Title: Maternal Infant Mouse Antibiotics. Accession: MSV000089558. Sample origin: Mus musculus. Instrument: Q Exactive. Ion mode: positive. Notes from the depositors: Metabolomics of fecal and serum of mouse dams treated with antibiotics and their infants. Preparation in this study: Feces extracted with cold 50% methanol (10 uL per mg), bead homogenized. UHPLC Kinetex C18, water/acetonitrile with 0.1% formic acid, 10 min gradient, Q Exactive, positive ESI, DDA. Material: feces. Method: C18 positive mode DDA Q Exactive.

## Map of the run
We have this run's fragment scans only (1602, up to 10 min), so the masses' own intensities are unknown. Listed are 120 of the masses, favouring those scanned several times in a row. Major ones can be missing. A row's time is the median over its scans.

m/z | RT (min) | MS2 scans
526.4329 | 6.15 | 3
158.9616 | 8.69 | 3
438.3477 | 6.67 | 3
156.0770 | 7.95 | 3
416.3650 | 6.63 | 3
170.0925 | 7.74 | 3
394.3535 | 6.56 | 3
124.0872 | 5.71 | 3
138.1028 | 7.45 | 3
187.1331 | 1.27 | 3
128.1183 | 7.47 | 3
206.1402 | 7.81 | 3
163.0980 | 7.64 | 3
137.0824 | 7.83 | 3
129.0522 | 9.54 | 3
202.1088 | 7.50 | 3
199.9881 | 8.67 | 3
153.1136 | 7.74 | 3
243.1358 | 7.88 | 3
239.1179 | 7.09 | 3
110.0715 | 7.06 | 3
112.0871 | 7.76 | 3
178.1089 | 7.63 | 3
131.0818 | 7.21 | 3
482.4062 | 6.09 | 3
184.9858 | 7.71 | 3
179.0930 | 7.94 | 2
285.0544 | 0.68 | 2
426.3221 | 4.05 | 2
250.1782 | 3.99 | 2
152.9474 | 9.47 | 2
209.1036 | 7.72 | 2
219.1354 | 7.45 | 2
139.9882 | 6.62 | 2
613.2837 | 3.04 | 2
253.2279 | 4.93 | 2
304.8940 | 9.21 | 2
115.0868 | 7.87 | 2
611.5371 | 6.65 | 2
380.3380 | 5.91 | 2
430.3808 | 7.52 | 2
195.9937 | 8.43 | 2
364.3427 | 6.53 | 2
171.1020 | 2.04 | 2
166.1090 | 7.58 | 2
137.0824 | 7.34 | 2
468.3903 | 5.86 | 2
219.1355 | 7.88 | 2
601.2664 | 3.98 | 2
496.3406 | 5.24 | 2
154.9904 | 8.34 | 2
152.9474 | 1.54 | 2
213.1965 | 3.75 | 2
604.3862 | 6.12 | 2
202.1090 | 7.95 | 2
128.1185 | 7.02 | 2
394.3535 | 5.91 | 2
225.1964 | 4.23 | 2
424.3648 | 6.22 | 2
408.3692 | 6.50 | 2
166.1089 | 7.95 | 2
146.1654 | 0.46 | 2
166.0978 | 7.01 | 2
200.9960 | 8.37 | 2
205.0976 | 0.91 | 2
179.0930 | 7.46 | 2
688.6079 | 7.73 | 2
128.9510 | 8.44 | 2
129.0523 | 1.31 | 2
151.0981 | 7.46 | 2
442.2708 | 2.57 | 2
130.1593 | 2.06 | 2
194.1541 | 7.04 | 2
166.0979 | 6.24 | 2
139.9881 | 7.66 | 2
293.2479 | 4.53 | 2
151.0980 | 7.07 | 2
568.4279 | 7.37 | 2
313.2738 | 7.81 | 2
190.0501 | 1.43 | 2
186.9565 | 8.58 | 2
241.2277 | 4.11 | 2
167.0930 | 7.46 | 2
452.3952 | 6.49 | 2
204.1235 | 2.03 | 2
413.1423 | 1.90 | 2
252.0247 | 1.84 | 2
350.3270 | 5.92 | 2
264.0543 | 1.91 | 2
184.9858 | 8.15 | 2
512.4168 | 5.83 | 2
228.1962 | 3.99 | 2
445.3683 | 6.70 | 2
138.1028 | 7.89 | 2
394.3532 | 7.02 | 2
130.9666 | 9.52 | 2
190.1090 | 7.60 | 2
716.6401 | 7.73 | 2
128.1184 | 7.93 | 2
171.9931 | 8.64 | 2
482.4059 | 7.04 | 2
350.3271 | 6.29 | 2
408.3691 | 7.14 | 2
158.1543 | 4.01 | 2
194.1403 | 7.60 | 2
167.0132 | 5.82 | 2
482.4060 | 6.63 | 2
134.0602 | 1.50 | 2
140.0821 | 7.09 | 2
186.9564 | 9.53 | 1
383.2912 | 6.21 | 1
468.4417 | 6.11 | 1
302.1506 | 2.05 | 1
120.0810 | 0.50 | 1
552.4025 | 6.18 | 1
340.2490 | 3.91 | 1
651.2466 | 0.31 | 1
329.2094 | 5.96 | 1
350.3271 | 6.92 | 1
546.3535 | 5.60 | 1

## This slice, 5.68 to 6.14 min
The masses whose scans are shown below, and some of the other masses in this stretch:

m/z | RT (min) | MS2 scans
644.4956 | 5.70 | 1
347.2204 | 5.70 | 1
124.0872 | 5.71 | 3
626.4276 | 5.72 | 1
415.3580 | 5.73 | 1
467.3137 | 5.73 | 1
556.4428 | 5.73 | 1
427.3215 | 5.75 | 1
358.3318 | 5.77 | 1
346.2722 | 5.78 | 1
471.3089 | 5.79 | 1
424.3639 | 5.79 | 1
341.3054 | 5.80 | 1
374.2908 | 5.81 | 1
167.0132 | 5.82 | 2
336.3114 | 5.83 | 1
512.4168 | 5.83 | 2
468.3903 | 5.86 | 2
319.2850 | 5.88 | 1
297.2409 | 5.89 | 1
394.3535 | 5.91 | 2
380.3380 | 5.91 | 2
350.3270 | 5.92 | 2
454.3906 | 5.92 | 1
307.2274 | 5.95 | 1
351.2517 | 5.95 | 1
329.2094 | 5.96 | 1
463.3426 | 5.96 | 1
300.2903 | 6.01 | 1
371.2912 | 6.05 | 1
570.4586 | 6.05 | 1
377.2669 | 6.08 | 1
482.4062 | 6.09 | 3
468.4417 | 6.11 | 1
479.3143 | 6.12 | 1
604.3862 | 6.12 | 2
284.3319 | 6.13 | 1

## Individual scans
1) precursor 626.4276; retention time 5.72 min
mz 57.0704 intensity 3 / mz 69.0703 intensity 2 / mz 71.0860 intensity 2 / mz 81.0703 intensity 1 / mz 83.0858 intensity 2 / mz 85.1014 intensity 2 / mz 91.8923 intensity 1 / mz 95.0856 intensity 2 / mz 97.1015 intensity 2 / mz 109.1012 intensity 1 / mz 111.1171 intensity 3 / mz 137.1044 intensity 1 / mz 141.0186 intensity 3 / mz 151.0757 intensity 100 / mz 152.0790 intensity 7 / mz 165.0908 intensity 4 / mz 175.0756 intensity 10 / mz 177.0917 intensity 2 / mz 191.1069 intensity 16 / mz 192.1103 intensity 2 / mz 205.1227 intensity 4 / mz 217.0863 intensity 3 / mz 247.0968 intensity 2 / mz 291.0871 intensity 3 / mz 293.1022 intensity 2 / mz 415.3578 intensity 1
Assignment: C34H60NO9+; most likely C34H56O9 as [M+NH4]+. No structure assigned. Likely class: Prenol lipids.
Peak formulas, by exact mass: 191.1069 C12H15O2+ | 175.0756 C11H11O2+ | 151.0757 C9H11O2+

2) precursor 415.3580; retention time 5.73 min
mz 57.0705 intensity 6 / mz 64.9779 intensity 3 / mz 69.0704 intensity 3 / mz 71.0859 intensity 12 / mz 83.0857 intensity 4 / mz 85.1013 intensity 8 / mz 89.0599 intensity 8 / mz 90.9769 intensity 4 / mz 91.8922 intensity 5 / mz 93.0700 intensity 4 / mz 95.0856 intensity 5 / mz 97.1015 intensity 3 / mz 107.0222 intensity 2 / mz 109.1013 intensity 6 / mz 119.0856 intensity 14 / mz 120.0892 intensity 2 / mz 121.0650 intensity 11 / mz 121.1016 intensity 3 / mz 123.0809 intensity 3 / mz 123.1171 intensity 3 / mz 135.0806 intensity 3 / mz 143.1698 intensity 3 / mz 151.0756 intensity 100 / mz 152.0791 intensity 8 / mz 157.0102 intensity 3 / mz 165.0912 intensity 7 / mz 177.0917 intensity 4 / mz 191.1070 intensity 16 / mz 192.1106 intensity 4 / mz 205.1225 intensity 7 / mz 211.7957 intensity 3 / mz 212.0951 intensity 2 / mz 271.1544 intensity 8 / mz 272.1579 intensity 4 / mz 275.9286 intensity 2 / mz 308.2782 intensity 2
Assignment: Ion formula probably C28H47O2+.
Candidates for C28H46O2 [M+H]+, with the chance of each: CC(C)=CCCC(C)CCCC(C)CCCC1(C)CCc2cc(O)c(C)c(C)c2O1 (0.18) | CC(C)=CCCC(C)CCCC(C)CCCC1(C)CCc2c(C)c(O)cc(C)c2O1 (0.16) | not listed (0.66)
Peak formulas, by exact mass: 205.1225 C13H17O2+ | 191.1070 C12H15O2+ | 177.0917 C11H13O2+ | 165.0912 C10H13O2+ | 151.0756 C9H11O2+ | 121.0650 C8H9O+ | 119.0856 C9H11+ | 109.1013 C8H13+ | 95.0856 C7H11+ | 85.1013 C6H13+ | 71.0859 C5H11+ | 57.0705 C4H9+

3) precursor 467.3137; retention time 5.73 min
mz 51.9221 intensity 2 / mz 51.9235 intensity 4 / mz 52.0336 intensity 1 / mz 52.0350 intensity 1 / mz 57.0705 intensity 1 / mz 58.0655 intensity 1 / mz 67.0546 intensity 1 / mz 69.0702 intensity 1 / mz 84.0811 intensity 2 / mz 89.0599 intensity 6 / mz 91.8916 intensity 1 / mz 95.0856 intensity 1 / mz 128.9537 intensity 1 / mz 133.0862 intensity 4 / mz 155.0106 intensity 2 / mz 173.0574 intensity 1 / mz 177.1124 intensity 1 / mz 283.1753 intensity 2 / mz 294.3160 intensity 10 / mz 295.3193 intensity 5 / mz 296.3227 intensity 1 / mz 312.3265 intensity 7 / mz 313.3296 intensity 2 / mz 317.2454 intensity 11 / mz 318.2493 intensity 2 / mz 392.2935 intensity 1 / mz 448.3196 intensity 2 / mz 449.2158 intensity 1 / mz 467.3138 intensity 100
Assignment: Low-mass fragments fit 133.0862 C6H13O3+, 95.0856 C7H11+, 89.0599 C4H9O2+, 84.0811 C5H10N+, 69.0702 C5H9+, 67.0546 C5H7+. Often a marker: 133.0862 (polyethylene glycol unit), 89.0599 (polyethylene glycol unit); isomers are possible.

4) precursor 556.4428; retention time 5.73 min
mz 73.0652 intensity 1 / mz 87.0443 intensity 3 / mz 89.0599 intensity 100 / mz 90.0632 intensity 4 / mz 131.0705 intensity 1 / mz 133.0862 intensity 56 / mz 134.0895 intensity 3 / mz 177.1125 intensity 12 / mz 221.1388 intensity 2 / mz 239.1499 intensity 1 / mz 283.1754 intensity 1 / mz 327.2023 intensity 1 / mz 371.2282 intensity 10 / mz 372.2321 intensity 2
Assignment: Likely Octaethylene glycol monododecyl ether, CCCCCCCCCCCCOCCOCCOCCOCCOCCOCCOCCOCCO or a close isomer (C28H58O9, [M+NH4]+). Likely class: Organooxygen compounds.
Peak formulas, by exact mass: 371.2282 C16H35O9+ | 177.1125 C8H17O4+ | 133.0862 C6H13O3+ | 89.0599 C4H9O2+

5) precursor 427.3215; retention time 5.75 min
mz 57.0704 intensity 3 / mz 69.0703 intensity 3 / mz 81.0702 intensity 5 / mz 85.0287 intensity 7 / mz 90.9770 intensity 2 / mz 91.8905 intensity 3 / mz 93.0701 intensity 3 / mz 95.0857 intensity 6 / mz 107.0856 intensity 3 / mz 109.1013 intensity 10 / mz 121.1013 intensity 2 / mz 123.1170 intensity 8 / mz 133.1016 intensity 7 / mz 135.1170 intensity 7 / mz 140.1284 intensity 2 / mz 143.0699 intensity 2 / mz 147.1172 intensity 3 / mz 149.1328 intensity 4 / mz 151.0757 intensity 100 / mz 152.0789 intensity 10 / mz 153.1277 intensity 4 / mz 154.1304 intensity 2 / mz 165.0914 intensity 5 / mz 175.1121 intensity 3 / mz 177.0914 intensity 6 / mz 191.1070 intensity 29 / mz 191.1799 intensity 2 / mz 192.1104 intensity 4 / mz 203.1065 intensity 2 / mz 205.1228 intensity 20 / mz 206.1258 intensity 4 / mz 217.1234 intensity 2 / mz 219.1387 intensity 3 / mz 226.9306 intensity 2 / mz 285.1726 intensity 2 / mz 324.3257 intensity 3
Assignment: Ion formula C28H43O3+; adduct and structure open. Likely class: Prenol lipids.
Candidates for C28H42O3 [M+H]+, with the chance of each: 13'-Hydroxy-gamma-tocotrienol, CC(=CCCC(C)=CCCC(C)=CCCC1(C)CCc2cc(O)c(C)c(C)c2O1)CO (0.13) | CC(=CCCC1(C)CCc2cc(O)c(C)c(C)c2O1)CCC=C(C)CCC(=O)C(C)C (in silico) (0.03) | not listed (0.84)
Peak formulas, by exact mass: 205.1228 C13H17O2+ | 191.1070 C12H15O2+ | 177.0914 C11H13O2+ | 165.0914 C10H13O2+ | 153.1277 C10H17O+ | 151.0757 C9H11O2+ | 135.1170 C10H15+ | 133.1016 C10H13+ | 123.1170 C9H15+ | 109.1013 C8H13+ | 95.0857 C7H11+ | 85.0287 C4H5O2+ | 81.0702 C6H9+

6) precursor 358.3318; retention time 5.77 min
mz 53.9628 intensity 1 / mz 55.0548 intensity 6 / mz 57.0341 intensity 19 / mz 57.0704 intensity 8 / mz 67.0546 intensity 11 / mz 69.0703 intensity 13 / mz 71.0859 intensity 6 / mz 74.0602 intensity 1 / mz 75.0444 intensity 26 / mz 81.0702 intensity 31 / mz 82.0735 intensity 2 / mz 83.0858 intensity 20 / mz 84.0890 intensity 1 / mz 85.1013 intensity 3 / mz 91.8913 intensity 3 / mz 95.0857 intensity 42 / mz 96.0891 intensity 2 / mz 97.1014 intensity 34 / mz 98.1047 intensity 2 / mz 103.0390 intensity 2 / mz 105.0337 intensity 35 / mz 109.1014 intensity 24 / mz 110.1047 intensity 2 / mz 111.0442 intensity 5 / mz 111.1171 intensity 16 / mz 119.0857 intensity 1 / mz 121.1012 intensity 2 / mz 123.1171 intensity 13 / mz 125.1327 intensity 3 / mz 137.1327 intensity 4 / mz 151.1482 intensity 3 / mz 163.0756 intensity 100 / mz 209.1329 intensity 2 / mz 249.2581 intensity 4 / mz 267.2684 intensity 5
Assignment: C21H44NO3+; most likely C21H40O3 as [M+NH4]+. No structure assigned.
Peak formulas, by exact mass: 267.2684 C18H35O+ loss of C3H9NO2 | 137.1327 C10H17+ | 123.1171 C9H15+ | 111.1171 C8H15+ | 111.0442 C6H7O2+ | 109.1014 C8H13+ | 97.1014 C7H13+ | 95.0857 C7H11+ | 83.0858 C6H11+ | 81.0702 C6H9+ | 75.0444 C3H7O2+ | 71.0859 C5H11+ | 69.0703 C5H9+ | 67.0546 C5H7+ | 57.0704 C4H9+ | 57.0341 C3H5O+ | 55.0548 C4H7+

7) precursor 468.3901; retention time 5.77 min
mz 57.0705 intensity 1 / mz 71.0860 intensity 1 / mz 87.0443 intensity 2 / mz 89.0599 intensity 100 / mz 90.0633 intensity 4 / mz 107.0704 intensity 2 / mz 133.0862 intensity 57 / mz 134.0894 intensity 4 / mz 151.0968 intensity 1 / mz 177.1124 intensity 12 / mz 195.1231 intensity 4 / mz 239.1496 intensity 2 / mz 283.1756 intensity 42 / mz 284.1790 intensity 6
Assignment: C24H54NO7+; most likely C24H50O7 as [M+NH4]+. No structure assigned. Likely class: Organooxygen compounds.
Candidates for C24H50O7 [M+NH4]+, with the chance of each: Hexaethylene glycol monododecyl ether, CCCCCCCCCCCCOCCOCCOCCOCCOCCOCCO (0.38) | CCCCCCCCCCC(C)OCCOCCOCCOCCOCCOCCO (in silico) (0.05) | not listed (0.57)
Peak formulas, by exact mass: 283.1756 C12H27O7+

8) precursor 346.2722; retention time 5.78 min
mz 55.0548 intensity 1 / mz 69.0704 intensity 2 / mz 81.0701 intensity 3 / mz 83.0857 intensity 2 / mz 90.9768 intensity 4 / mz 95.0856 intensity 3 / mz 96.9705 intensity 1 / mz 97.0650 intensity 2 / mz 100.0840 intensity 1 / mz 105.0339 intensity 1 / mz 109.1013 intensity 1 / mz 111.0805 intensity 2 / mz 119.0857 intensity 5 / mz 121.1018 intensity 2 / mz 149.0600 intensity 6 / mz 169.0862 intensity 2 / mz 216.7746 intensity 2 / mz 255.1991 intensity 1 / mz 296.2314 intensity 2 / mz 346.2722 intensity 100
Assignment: Ion formula C20H37NNaO2+; adduct and structure open. This ion alone may not settle the call.
Peak formulas, by exact mass: 346.2722 C20H37NNaO2+ precursor | 121.1018 C9H13+ | 119.0857 C9H11+ | 111.0805 C7H11O+ | 109.1013 C8H13+ | 105.0339 C7H5O+ | 97.0650 C6H9O+ | 95.0856 C7H11+ | 83.0857 C6H11+ | 81.0701 C6H9+ | 69.0704 C5H9+ | 55.0548 C4H7+

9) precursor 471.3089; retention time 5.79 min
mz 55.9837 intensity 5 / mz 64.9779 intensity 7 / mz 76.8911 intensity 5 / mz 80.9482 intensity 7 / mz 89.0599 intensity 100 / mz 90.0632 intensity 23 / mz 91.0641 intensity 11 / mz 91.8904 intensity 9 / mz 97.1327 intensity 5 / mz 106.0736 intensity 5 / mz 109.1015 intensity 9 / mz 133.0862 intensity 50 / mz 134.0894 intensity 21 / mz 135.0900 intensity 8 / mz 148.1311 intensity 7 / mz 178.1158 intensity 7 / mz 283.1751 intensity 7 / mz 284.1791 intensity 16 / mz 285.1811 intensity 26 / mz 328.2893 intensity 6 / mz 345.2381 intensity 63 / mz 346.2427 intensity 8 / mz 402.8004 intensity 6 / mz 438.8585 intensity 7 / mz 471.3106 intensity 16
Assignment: Ion formula C24H48KO6+; adduct and structure open. This ion alone may not settle the call.

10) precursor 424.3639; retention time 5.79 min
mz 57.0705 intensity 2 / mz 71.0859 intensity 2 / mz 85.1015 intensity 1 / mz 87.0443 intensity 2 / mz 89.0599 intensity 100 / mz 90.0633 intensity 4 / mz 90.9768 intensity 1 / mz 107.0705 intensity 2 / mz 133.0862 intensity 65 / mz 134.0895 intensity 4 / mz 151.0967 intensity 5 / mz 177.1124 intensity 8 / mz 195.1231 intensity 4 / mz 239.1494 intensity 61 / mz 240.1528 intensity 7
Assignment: Likely Laureth-5, CCCCCCCCCCCCOCCOCCOCCOCCOCCO or a close isomer (C22H46O6, [M+NH4]+). Likely class: Organooxygen compounds.
Candidates for C22H46O6 [M+NH4]+, with the chance of each: Laureth-5, CCCCCCCCCCCCOCCOCCOCCOCCOCCO (0.49) | CCCCCCCCCCC(C)OCCOCCOCCOCCOCCO (0.17) | CCCCCCCCCC(CC)OCCOCCOCCOCCOCCO (0.09) | CCCCCCCC(CCCC)OCCOCCOCCOCCOCCO (0.04) | not listed (0.21)
Peak formulas, by exact mass: 239.1494 C10H23O6+ | 195.1231 C8H19O5+ | 151.0967 C6H15O4+

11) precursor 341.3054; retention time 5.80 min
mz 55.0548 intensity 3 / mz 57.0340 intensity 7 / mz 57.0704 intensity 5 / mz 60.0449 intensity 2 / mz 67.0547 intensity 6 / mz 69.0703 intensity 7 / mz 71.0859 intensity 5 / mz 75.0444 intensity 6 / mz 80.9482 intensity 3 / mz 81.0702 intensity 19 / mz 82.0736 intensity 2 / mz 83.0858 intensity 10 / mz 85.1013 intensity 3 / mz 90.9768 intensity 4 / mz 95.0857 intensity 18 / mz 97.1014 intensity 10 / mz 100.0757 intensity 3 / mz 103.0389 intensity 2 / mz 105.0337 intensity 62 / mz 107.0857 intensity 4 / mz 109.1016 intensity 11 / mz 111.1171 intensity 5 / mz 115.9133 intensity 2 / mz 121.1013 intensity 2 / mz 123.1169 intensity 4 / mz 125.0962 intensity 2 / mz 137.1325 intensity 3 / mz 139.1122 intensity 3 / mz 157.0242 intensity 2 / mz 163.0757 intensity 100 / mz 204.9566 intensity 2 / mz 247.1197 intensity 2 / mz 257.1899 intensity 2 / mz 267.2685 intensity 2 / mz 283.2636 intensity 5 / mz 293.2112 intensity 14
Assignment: Appears at about the same time as scan 6, and the two masses fit one molecule, C21H40O3, as [M+NH4]+ there and [M+H]+ here. So this ion is probably C21H41O3+.

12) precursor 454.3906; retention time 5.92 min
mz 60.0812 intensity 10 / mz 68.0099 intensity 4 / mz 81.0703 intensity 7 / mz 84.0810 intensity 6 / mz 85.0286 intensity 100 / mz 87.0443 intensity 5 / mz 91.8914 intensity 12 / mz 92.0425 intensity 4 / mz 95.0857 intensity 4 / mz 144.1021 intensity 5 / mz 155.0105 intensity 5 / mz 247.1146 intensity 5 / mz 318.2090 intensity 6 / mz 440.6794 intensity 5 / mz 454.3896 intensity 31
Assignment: Ion formula C27H52NO4+; adduct and structure open. Likely class: Fatty Acyls.
Peak formulas, by exact mass: 454.3896 C27H52NO4+ precursor | 144.1021 C7H14NO2+ | 95.0857 C7H11+ | 87.0443 C4H7O2+ | 85.0286 C4H5O2+ | 84.0810 C5H10N+ | 81.0703 C6H9+ | 60.0812 C3H10N+

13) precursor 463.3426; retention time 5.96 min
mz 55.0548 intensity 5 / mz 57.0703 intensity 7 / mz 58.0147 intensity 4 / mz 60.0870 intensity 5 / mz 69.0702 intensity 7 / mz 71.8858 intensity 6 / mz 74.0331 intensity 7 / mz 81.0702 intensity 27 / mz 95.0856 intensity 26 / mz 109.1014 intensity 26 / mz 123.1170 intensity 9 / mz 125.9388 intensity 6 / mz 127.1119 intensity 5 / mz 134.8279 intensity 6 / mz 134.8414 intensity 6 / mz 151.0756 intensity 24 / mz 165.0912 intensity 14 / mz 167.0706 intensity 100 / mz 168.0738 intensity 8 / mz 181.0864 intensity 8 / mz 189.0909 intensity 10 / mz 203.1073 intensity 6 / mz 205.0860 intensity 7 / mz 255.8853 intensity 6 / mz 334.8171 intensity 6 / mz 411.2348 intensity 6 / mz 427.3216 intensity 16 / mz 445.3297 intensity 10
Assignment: Ion formula C28H47O5+; adduct and structure open.
Peak formulas, by exact mass: 427.3216 C28H43O3+ loss of 2 H2O | 205.0860 C12H13O3+ | 203.1073 C13H15O2+ | 189.0909 C12H13O2+ | 181.0864 C10H13O3+ | 167.0706 C9H11O3+ | 165.0912 C10H13O2+ | 151.0756 C9H11O2+ | 127.1119 C8H15O+ | 123.1170 C9H15+ | 109.1014 C8H13+ | 95.0856 C7H11+ | 81.0702 C6H9+ | 69.0702 C5H9+ | 57.0703 C4H9+ | 55.0548 C4H7+

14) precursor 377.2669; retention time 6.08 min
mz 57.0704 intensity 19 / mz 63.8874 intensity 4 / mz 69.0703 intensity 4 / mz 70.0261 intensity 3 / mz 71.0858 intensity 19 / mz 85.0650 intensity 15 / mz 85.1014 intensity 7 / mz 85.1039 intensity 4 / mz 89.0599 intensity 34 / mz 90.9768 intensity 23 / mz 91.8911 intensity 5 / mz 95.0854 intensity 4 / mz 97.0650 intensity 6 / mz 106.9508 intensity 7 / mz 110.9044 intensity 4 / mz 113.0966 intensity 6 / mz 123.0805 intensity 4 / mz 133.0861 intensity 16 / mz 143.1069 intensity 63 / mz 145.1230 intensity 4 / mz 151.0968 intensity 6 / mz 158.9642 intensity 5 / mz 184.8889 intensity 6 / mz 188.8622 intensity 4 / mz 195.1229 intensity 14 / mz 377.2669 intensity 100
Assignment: Ion formula C21H38NaO4+; adduct and structure open. This ion alone may not settle the call.
Peak formulas, by exact mass: 377.2669 C21H38NaO4+ precursor | 151.0968 C6H15O4+ | 145.1230 C8H17O2+ | 143.1069 C8H15O2+ | 123.0805 C8H11O+ | 113.0966 C7H13O+ | 97.0650 C6H9O+ | 95.0854 C7H11+ | 85.1014 C6H13+ | 85.0650 C5H9O+ | 71.0858 C5H11+ | 69.0703 C5H9+ | 57.0704 C4H9+

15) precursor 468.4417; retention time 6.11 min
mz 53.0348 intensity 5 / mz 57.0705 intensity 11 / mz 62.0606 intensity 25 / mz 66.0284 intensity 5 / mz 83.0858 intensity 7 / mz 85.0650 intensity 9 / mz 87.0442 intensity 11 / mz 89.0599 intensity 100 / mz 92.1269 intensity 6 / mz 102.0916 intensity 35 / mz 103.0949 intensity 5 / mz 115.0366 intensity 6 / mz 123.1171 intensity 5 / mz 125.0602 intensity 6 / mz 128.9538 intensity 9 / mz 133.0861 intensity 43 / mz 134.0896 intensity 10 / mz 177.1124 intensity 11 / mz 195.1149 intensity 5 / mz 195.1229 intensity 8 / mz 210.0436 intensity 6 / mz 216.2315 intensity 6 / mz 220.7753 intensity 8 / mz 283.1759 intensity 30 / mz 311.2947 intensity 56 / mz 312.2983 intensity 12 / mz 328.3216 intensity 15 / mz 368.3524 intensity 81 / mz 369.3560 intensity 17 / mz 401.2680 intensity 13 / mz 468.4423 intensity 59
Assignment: [M+H]+ of C29H57NO3; a weak lead is CCCCCCCCCCCCCCCCCC(=O)OCCN1C(C)(C)CC(O)CC1(C)C or something close to it. Likely class: Fatty Acyls.
Candidates for C29H57NO3 [M+H]+, with the chance of each: CCCCCCCCCCCCCCCCCC(=O)OCCN1C(C)(C)CC(O)CC1(C)C (0.39) | not listed (0.61)
Peak formulas, by exact mass: 468.4423 C29H58NO3+ precursor | 368.3524 C23H46NO2+ | 328.3216 C20H42NO2+ | 311.2947 C20H39O2+ | 125.0602 C7H9O2+ | 123.1171 C9H15+ | 102.0916 C5H12NO+ | 87.0442 C4H7O2+ | 85.0650 C5H9O+ | 83.0858 C6H11+ | 62.0606 C2H8NO+ | 57.0705 C4H9+

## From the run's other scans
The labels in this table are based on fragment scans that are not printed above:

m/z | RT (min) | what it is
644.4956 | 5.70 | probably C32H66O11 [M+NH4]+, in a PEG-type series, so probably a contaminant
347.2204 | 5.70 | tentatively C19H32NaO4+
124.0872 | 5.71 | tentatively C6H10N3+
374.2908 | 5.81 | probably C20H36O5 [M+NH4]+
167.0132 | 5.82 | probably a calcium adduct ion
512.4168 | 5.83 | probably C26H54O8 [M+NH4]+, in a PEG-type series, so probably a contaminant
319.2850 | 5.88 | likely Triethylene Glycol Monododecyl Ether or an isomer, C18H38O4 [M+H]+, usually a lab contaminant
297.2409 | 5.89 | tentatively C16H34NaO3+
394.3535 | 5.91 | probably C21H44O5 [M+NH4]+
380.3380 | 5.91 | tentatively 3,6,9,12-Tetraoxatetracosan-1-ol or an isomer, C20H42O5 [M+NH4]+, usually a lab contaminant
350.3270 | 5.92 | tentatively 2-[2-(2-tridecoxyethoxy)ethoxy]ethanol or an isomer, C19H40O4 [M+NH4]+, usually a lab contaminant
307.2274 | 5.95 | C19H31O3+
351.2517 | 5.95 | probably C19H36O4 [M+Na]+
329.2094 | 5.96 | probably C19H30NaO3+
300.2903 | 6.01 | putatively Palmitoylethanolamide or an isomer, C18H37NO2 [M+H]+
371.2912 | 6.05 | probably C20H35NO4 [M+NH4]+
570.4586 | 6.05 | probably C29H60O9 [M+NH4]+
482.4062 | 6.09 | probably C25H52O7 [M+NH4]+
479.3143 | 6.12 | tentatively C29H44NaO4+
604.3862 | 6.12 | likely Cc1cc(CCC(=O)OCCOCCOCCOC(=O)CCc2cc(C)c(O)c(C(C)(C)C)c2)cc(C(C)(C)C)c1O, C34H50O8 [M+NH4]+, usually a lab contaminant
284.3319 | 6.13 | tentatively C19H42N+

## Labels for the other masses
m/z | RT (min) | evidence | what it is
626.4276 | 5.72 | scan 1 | probably C34H56O9 [M+NH4]+
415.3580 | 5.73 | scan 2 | tentatively C28H47O2+
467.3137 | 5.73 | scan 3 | unknown
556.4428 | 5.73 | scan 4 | likely Octaethylene glycol monododecyl ether or an isomer, C28H58O9 [M+NH4]+, usually a lab contaminant
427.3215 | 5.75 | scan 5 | C28H43O3+
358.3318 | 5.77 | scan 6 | probably C21H40O3 [M+NH4]+
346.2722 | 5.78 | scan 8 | probably C20H37NNaO2+
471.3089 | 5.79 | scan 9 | probably C24H48KO6+
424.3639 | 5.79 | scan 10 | likely Laureth-5 or an isomer, C22H46O6 [M+NH4]+, usually a lab contaminant
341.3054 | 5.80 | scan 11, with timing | probably [M+H]+ of the molecule that gives 358.3318 (C21H40O3)
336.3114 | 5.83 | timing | probably [M+NH4]+ of the molecule that gives 319.2850 (likely Triethylene Glycol Monododecyl Ether or an isomer), usually a lab contaminant
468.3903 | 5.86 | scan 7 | probably C24H50O7 [M+NH4]+, in a PEG-type series, so probably a contaminant
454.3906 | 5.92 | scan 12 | C27H52NO4+
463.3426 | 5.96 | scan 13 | C28H47O5+
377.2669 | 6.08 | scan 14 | probably C21H38NaO4+
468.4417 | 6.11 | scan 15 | tentatively CCCCCCCCCCCCCCCCCC(=O)OCCN1C(C)(C)CC(O)CC1(C)C or an isomer, C29H57NO3 [M+H]+, usually a lab contaminant

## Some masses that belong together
- At 5.77 min, 2 masses probably come from one molecule, C21H40O3: 358.3318 [M+NH4]+ and 341.3054 [M+H]+.
- At 5.88 min, 2 masses probably come from one molecule, likely Triethylene Glycol Monododecyl Ether or an isomer (C18H38O4), usually a lab contaminant: 319.2850 [M+H]+ and 336.3114 [M+NH4]+.